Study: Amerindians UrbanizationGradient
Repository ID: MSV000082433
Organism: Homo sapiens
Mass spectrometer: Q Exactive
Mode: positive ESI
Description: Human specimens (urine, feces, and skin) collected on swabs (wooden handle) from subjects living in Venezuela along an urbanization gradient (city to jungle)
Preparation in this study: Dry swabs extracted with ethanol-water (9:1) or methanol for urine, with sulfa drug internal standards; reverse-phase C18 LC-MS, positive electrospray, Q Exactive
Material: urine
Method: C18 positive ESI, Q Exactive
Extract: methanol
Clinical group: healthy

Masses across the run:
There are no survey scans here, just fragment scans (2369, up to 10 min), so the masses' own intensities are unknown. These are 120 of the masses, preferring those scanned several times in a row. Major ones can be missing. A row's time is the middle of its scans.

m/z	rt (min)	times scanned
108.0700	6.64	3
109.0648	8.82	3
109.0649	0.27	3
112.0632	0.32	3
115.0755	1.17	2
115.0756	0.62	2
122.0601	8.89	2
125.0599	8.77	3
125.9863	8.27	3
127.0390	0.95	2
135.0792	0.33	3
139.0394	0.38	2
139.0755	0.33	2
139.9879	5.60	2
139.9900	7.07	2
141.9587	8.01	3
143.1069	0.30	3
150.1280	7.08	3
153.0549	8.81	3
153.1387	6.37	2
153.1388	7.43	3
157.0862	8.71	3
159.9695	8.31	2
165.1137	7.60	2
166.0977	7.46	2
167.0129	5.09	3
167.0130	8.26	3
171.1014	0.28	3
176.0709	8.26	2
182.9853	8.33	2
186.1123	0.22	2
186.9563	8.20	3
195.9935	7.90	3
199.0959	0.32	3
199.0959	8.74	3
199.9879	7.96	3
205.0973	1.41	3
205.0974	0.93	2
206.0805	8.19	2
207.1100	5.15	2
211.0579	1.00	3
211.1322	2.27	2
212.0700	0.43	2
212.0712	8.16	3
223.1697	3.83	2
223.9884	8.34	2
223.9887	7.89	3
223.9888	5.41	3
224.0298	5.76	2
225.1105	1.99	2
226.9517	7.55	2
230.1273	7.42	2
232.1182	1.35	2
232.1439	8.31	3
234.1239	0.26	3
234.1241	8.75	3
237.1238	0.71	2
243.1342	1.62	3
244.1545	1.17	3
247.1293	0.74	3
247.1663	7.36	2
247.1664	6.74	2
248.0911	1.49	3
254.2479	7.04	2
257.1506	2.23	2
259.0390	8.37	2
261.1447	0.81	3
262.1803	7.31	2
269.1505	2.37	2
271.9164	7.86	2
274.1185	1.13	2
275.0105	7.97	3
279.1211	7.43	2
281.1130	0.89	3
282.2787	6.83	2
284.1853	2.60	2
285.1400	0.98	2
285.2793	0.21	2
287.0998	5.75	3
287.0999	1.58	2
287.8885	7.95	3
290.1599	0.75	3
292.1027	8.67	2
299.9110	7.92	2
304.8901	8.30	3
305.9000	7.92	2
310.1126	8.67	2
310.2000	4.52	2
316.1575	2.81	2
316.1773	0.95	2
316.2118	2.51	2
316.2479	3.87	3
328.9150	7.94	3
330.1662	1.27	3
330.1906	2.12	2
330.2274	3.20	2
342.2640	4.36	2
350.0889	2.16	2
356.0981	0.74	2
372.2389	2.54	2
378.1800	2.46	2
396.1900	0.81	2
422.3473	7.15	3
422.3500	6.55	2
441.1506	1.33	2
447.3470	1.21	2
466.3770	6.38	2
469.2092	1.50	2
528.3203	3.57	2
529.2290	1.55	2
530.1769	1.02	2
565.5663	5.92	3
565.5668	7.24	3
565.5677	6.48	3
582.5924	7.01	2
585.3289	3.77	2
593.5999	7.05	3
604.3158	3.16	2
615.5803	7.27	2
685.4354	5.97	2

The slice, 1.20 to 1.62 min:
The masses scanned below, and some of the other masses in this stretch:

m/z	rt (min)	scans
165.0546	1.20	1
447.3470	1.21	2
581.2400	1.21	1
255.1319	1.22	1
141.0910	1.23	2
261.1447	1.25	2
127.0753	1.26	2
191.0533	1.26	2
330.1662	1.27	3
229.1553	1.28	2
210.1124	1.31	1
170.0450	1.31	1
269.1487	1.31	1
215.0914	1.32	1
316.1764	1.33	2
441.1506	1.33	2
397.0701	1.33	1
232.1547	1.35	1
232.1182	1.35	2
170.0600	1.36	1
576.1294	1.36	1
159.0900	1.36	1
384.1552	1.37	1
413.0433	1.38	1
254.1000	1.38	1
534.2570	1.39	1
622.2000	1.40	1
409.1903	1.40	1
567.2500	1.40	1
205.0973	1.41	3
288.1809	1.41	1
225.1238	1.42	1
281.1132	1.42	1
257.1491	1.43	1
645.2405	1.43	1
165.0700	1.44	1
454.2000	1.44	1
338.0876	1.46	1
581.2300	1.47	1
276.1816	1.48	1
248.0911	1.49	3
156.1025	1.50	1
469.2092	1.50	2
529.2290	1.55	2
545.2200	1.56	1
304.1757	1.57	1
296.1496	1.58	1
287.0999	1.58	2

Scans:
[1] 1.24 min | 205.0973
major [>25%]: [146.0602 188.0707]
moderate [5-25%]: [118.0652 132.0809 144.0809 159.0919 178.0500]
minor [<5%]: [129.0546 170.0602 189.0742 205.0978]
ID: Putatively Tryptophan (C11H12N2O2, [M+H]+): NC(Cc1c[nH]c2ccccc12)C(=O)O Ambiguous: O=C(O)CNCc1c[nH]c2ccccc12 fits too.
Peaks:
  118.0652: C8H8N+ (loss of C3H5NO2)
  132.0809: C9H10N+ (loss of C2H3NO2)
  144.0809: C10H10N+ (loss of CH3NO2)
  146.0602: C9H8NO+ (loss of C2H5NO)
  159.0919: C10H11N2+ (loss of CH2O2)
  170.0602: C11H8NO+ (loss of H2O + NH3)
  188.0707: C11H10NO2+ (loss of NH3)
  205.0978: C11H13N2O2+ precursor

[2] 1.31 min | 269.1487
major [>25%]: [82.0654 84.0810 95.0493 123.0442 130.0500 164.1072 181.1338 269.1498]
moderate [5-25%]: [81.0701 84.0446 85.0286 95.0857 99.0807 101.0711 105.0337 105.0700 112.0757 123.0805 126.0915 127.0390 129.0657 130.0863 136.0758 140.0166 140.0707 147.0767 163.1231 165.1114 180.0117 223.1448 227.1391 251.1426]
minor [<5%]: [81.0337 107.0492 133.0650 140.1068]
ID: C13H21N2O4+; most likely C13H20N2O4 as [M+H]+. No structure assigned.
Peaks:
  81.0337: C5H5O+
  81.0701: C6H9+
  82.0654: C5H8N+
  84.0446: C4H6NO+
  84.0810: C5H10N+
  85.0286: C4H5O2+
  95.0493: C6H7O+
  95.0857: C7H11+
  99.0807: C6H11O+
  101.0711: C4H9N2O+
  105.0337: C7H5O+
  105.0700: C8H9+
  107.0492: C7H7O+
  112.0757: C6H10NO+
  123.0442: C7H7O2+
  123.0805: C8H11O+
  126.0915: C7H12NO+
  127.0390: C6H7O3+
  129.0657: C5H9N2O2+
  130.0500: C5H8NO3+
  130.0863: C6H12NO2+
  133.0650: C9H9O+
  136.0758: C8H10NO+
  140.0707: C7H10NO2+
  140.1068: C8H14NO+
  147.0767: C5H11N2O3+
  163.1231: C10H15N2+
  164.1072: C10H14NO+
  181.1338: C10H17N2O+ (loss of C3H4O3)
  223.1448: C12H19N2O2+ (loss of CH2O2)
  227.1391: C11H19N2O3+ (loss of C2H2O)
  269.1498: C13H21N2O4+ precursor

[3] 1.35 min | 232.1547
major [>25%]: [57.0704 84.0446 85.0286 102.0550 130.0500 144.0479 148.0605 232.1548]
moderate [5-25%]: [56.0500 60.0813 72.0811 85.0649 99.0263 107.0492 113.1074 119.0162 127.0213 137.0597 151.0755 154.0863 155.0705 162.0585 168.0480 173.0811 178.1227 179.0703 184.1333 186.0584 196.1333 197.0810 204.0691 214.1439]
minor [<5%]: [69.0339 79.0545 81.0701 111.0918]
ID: Lipid: CAR 4:0 (C11H21NO4, [M+H]+).
Peaks:
  56.0500: C3H6N+
  57.0704: C4H9+
  60.0813: C3H10N+
  69.0339: C4H5O+
  72.0811: C4H10N+
  79.0545: C6H7+
  81.0701: C6H9+
  84.0446: C4H6NO+
  85.0286: C4H5O2+
  85.0649: C5H9O+
  102.0550: C4H8NO2+
  107.0492: C7H7O+
  130.0500: C5H8NO3+
  137.0597: C8H9O2+
  148.0605: C5H10NO4+ (loss of C6H12)
  151.0755: C9H11O2+
  154.0863: C8H12NO2+
  155.0705: C8H11O3+
  173.0811: C8H13O4+ (loss of C3H9N)
  178.1227: C11H16NO+ (loss of 3 H2O)
  184.1333: C10H18NO2+ (loss of CH4O2)
  196.1333: C11H18NO2+ (loss of 2 H2O)
  214.1439: C11H20NO3+ (loss of H2O)
  232.1548: C11H22NO4+ precursor

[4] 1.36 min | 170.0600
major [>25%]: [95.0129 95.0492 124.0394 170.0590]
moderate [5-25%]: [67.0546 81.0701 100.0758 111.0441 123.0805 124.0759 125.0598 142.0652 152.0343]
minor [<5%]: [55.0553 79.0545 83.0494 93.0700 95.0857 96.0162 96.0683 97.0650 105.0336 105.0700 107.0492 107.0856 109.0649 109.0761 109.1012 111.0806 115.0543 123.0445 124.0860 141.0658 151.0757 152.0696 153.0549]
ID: Tentative composition C11H8NO+. May be an in-source fragment. Much of the strong signal is not assigned to this ion.

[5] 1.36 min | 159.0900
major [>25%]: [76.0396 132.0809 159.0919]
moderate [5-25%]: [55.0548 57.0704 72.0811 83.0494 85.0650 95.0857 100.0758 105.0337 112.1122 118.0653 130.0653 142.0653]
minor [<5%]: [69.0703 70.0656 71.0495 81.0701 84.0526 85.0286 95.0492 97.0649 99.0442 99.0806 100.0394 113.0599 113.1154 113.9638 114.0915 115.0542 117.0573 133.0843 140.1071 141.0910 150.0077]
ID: C10H11N2+; most likely C10H10N2 as [M+H]+. No structure assigned.

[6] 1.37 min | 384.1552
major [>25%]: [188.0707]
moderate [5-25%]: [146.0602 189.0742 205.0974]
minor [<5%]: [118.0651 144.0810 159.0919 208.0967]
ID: Tentative composition C20H22N3O5+.
Peaks:
  146.0602: C9H8NO+
  188.0707: C11H10NO2+
  205.0974: C11H13N2O2+
  208.0967: C11H14NO3+

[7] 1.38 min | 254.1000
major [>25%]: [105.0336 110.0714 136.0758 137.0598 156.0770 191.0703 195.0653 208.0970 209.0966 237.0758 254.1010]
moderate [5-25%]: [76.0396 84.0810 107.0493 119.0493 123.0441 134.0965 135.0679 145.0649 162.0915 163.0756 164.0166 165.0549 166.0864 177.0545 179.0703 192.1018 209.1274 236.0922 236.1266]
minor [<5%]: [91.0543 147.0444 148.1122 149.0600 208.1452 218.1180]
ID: Ion formula C10H17NNaO5+; adduct and structure open. This ion alone may not settle the call.

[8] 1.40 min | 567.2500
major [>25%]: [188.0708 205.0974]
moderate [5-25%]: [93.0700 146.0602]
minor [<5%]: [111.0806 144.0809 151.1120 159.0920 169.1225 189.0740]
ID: Tentative composition C34H35N2O6+.
Peaks:
  93.0700: C7H9+
  146.0602: C9H8NO+
  188.0708: C11H10NO2+
  205.0974: C11H13N2O2+
Ranked candidates for C34H34N2O6 [M+H]+:
  COc1cc2ccc3c4c(c(OC)c(OC)c3c2cc1OC)C=C(C(=O)c1ccc2c(c1)CCN2C(C)=O)N(C)CC4: 20%
  other: 80%

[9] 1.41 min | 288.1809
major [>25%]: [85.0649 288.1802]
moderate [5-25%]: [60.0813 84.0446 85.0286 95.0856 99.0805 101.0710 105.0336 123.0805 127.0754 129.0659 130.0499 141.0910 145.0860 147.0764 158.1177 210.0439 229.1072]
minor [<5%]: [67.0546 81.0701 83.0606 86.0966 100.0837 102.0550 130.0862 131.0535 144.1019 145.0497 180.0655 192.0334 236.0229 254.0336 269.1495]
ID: C14H26NO5+; most likely C14H25NO5 as [M+H]+. No structure assigned.
Peaks:
  60.0813: C3H10N+
  81.0701: C6H9+
  84.0446: C4H6NO+
  85.0286: C4H5O2+
  85.0649: C5H9O+
  95.0856: C7H11+
  99.0805: C6H11O+
  105.0336: C7H5O+
  123.0805: C8H11O+
  127.0754: C7H11O2+
  130.0499: C5H8NO3+
  141.0910: C8H13O2+
  145.0860: C7H13O3+
  158.1177: C8H16NO2+
  229.1072: C11H17O5+ (loss of C3H9N)
  288.1802: C14H26NO5+ precursor
Ranked candidates for C14H25NO5 [M+H]+:
  C[N+](C)(C)CC(CC(=O)[O-])OC(=O)CC1CCCCO1 (in silico): 9%
  other: 91%

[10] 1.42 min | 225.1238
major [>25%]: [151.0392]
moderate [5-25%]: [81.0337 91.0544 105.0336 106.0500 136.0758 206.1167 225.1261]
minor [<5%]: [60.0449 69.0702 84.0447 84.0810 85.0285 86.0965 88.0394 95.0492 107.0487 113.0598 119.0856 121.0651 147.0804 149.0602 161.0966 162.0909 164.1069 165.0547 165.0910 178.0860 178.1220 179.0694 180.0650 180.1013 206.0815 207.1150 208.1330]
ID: C11H17N2O3+; most likely C11H16N2O3 as [M+H]+. No structure assigned. This scan alone may not settle the call.
Peaks:
  81.0337: C5H5O+
  91.0544: C7H7+
  105.0336: C7H5O+
  106.0500: C3H8NO3+
  136.0758: C8H10NO+ (loss of C3H7NO2)
  151.0392: C8H7O3+ (loss of C3H10N2)
  225.1261: C11H17N2O3+ precursor

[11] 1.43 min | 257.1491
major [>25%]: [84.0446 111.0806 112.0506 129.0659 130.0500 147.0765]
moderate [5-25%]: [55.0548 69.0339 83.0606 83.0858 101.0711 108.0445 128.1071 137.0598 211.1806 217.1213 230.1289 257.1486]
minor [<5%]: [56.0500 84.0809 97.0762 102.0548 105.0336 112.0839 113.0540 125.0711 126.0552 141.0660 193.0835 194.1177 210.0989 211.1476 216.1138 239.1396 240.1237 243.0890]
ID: C12H21N2O4+; most likely C12H20N2O4 as [M+H]+. No structure assigned.
Peaks:
  55.0548: C4H7+
  56.0500: C3H6N+
  69.0339: C4H5O+
  83.0606: C4H7N2+
  83.0858: C6H11+
  84.0446: C4H6NO+
  101.0711: C4H9N2O+
  108.0445: C6H6NO+
  111.0806: C7H11O+
  128.1071: C7H14NO+
  129.0659: C5H9N2O2+
  130.0500: C5H8NO3+
  137.0598: C8H9O2+
  147.0765: C5H11N2O3+
  240.1237: C12H18NO4+ (loss of NH3)
  257.1486: C12H21N2O4+ precursor
Ranked candidates for C12H20N2O4 [M+H]+:
  N(2)-[(2E)-3-methylhex-2-enoyl]-glutamine, CCCC(C)=CC(=O)NC(CCC(N)=O)C(=O)O: 17%
  5-amino-2-(hept-2-enoylamino)-5-oxopentanoic acid, CCCCC=CC(=O)NC(CCC(N)=O)C(=O)O (in silico): 6%
  other: 77%

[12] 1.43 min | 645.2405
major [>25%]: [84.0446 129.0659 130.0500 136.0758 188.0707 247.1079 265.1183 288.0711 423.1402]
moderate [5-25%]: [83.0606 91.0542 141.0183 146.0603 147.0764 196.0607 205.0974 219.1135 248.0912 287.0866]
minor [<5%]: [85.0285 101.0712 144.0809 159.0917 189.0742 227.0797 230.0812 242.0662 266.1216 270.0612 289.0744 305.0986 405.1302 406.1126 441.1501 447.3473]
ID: Tentative composition C30H37N4O12+.
Peaks:
  83.0606: C4H7N2+
  84.0446: C4H6NO+
  91.0542: C7H7+
  129.0659: C5H9N2O2+
  130.0500: C5H8NO3+
  136.0758: C8H10NO+
  141.0183: C6H5O4+
  146.0603: C9H8NO+
  147.0764: C5H11N2O3+
  188.0707: C11H10NO2+
  196.0607: C9H10NO4+
  205.0974: C11H13N2O2+
  219.1135: C12H15N2O2+
  247.1079: C13H15N2O3+
  248.0912: C13H14NO4+
  265.1183: C13H17N2O4+
  288.0711: C11H14NO8+
  406.1126: C19H20NO9+
  423.1402: C19H23N2O9+

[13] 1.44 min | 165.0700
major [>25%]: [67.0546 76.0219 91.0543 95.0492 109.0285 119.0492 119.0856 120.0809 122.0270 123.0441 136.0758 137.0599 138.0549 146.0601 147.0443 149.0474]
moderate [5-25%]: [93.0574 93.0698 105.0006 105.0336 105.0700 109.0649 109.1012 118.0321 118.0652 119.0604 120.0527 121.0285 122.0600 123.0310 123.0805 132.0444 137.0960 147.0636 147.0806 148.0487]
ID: No confident match or formula.

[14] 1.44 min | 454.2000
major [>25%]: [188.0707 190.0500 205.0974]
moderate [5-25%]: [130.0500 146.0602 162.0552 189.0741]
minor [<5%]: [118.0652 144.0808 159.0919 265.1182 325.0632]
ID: Formula candidates: C21H32N3O6S+ 0.10. Low-mass fragments fit 130.0500 C5H8NO3+.

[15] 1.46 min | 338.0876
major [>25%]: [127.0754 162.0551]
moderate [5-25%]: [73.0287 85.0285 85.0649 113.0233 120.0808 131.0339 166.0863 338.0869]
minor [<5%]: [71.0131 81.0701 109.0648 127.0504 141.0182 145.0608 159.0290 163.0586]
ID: C15H16NO8+; most likely C15H15NO8 as [M+H]+. No structure assigned.
Peaks:
  73.0287: C3H5O2+
  85.0285: C4H5O2+
  85.0649: C5H9O+
  109.0648: C7H9O+
  113.0233: C5H5O3+
  120.0808: C8H10N+
  127.0754: C7H11O2+
  131.0339: C5H7O4+
  159.0290: C6H7O5+
  162.0551: C9H8NO2+
  166.0863: C9H12NO2+
  338.0869: C15H16NO8+ precursor

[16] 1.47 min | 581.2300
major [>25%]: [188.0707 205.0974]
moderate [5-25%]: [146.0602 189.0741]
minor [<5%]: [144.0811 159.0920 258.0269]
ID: Formula candidates: C22H37N4O14+ 0.23.

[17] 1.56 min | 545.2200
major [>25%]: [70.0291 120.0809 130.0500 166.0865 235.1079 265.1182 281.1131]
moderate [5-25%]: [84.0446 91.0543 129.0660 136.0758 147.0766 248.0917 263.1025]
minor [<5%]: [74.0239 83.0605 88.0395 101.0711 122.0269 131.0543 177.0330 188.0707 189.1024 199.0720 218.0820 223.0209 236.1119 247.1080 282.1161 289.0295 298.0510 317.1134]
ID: Low-mass fragments fit 147.0766 C5H11N2O3+, 130.0500 C5H8NO3+, 129.0660 C5H9N2O2+, 120.0809 C8H10N+, 91.0543 C7H7+, 84.0446 C4H6NO+, 70.0291 C3H4NO+.

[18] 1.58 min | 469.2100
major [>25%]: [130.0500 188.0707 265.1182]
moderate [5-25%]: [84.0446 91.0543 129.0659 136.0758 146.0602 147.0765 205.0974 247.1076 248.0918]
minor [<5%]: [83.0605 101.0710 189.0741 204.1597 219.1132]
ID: Tentative composition C24H29N4O6+. Class: Carboxylic acids and derivatives.
Peaks:
  84.0446: C4H6NO+
  91.0543: C7H7+
  129.0659: C5H9N2O2+
  130.0500: C5H8NO3+
  136.0758: C8H10NO+
  146.0602: C9H8NO+
  147.0765: C5H11N2O3+
  188.0707: C11H10NO2+
  205.0974: C11H13N2O2+
  247.1076: C13H15N2O3+
  248.0918: C13H14NO4+
  265.1182: C13H17N2O4+

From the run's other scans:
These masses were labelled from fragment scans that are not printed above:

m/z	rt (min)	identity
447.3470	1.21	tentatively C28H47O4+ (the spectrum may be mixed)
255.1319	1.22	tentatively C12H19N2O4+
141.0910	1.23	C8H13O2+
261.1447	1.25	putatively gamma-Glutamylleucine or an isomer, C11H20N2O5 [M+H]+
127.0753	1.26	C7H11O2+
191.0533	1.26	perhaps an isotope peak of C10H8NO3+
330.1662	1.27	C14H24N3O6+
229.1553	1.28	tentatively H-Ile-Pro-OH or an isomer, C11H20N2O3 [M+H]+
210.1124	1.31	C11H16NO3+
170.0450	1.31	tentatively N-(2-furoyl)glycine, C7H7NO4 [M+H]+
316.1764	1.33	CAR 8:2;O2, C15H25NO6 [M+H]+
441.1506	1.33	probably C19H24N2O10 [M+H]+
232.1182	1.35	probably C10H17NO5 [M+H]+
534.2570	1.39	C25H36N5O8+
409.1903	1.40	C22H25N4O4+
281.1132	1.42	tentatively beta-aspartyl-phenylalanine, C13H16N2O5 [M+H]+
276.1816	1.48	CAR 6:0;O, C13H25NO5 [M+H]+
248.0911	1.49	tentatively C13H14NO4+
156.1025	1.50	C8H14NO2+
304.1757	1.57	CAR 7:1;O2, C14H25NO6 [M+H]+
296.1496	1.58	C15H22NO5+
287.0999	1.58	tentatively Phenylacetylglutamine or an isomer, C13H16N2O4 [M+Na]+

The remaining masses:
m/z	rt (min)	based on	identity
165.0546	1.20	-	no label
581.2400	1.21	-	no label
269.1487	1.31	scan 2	probably C13H20N2O4 [M+H]+
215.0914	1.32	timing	probably [M+H-NH3]+ of the molecule that gives 232.1182 (C10H17NO5)
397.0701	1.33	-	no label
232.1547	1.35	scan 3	CAR 4:0, C11H21NO4 [M+H]+
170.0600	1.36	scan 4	tentatively C11H8NO+ (the spectrum may be mixed)
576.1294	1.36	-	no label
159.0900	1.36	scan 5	probably C10H10N2 [M+H]+
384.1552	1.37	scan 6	tentatively C20H22N3O5+
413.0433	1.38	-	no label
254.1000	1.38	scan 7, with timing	probably [M+Na]+ of the molecule that gives 232.1182 (C10H17NO5)
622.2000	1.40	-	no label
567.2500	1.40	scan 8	tentatively C34H35N2O6+
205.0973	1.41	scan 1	putatively Tryptophan or an isomer, C11H12N2O2 [M+H]+
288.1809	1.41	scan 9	probably C14H25NO5 [M+H]+
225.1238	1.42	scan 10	probably C11H16N2O3 [M+H]+
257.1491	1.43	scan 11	probably C12H20N2O4 [M+H]+
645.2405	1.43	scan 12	tentatively C30H37N4O12+
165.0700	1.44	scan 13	no label
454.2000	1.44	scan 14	no label
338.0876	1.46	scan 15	probably C15H15NO8 [M+H]+
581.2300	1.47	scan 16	no label
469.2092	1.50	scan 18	tentatively C24H29N4O6+
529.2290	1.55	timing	probably [2M+H]+ of the molecule that gives 287.0999 (tentatively Phenylacetylglutamine or an isomer)
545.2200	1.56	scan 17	no label

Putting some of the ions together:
- At 1.35 min, 3 masses probably come from one molecule, C10H17NO5: 232.1182 [M+H]+, 254.1000 [M+Na]+ and 215.0914 [M+H-NH3]+.
- At 1.58 min, 2 masses probably come from one molecule, tentatively Phenylacetylglutamine or an isomer (C13H16N2O4): 287.0999 [M+Na]+ and 529.2290 [2M+H]+.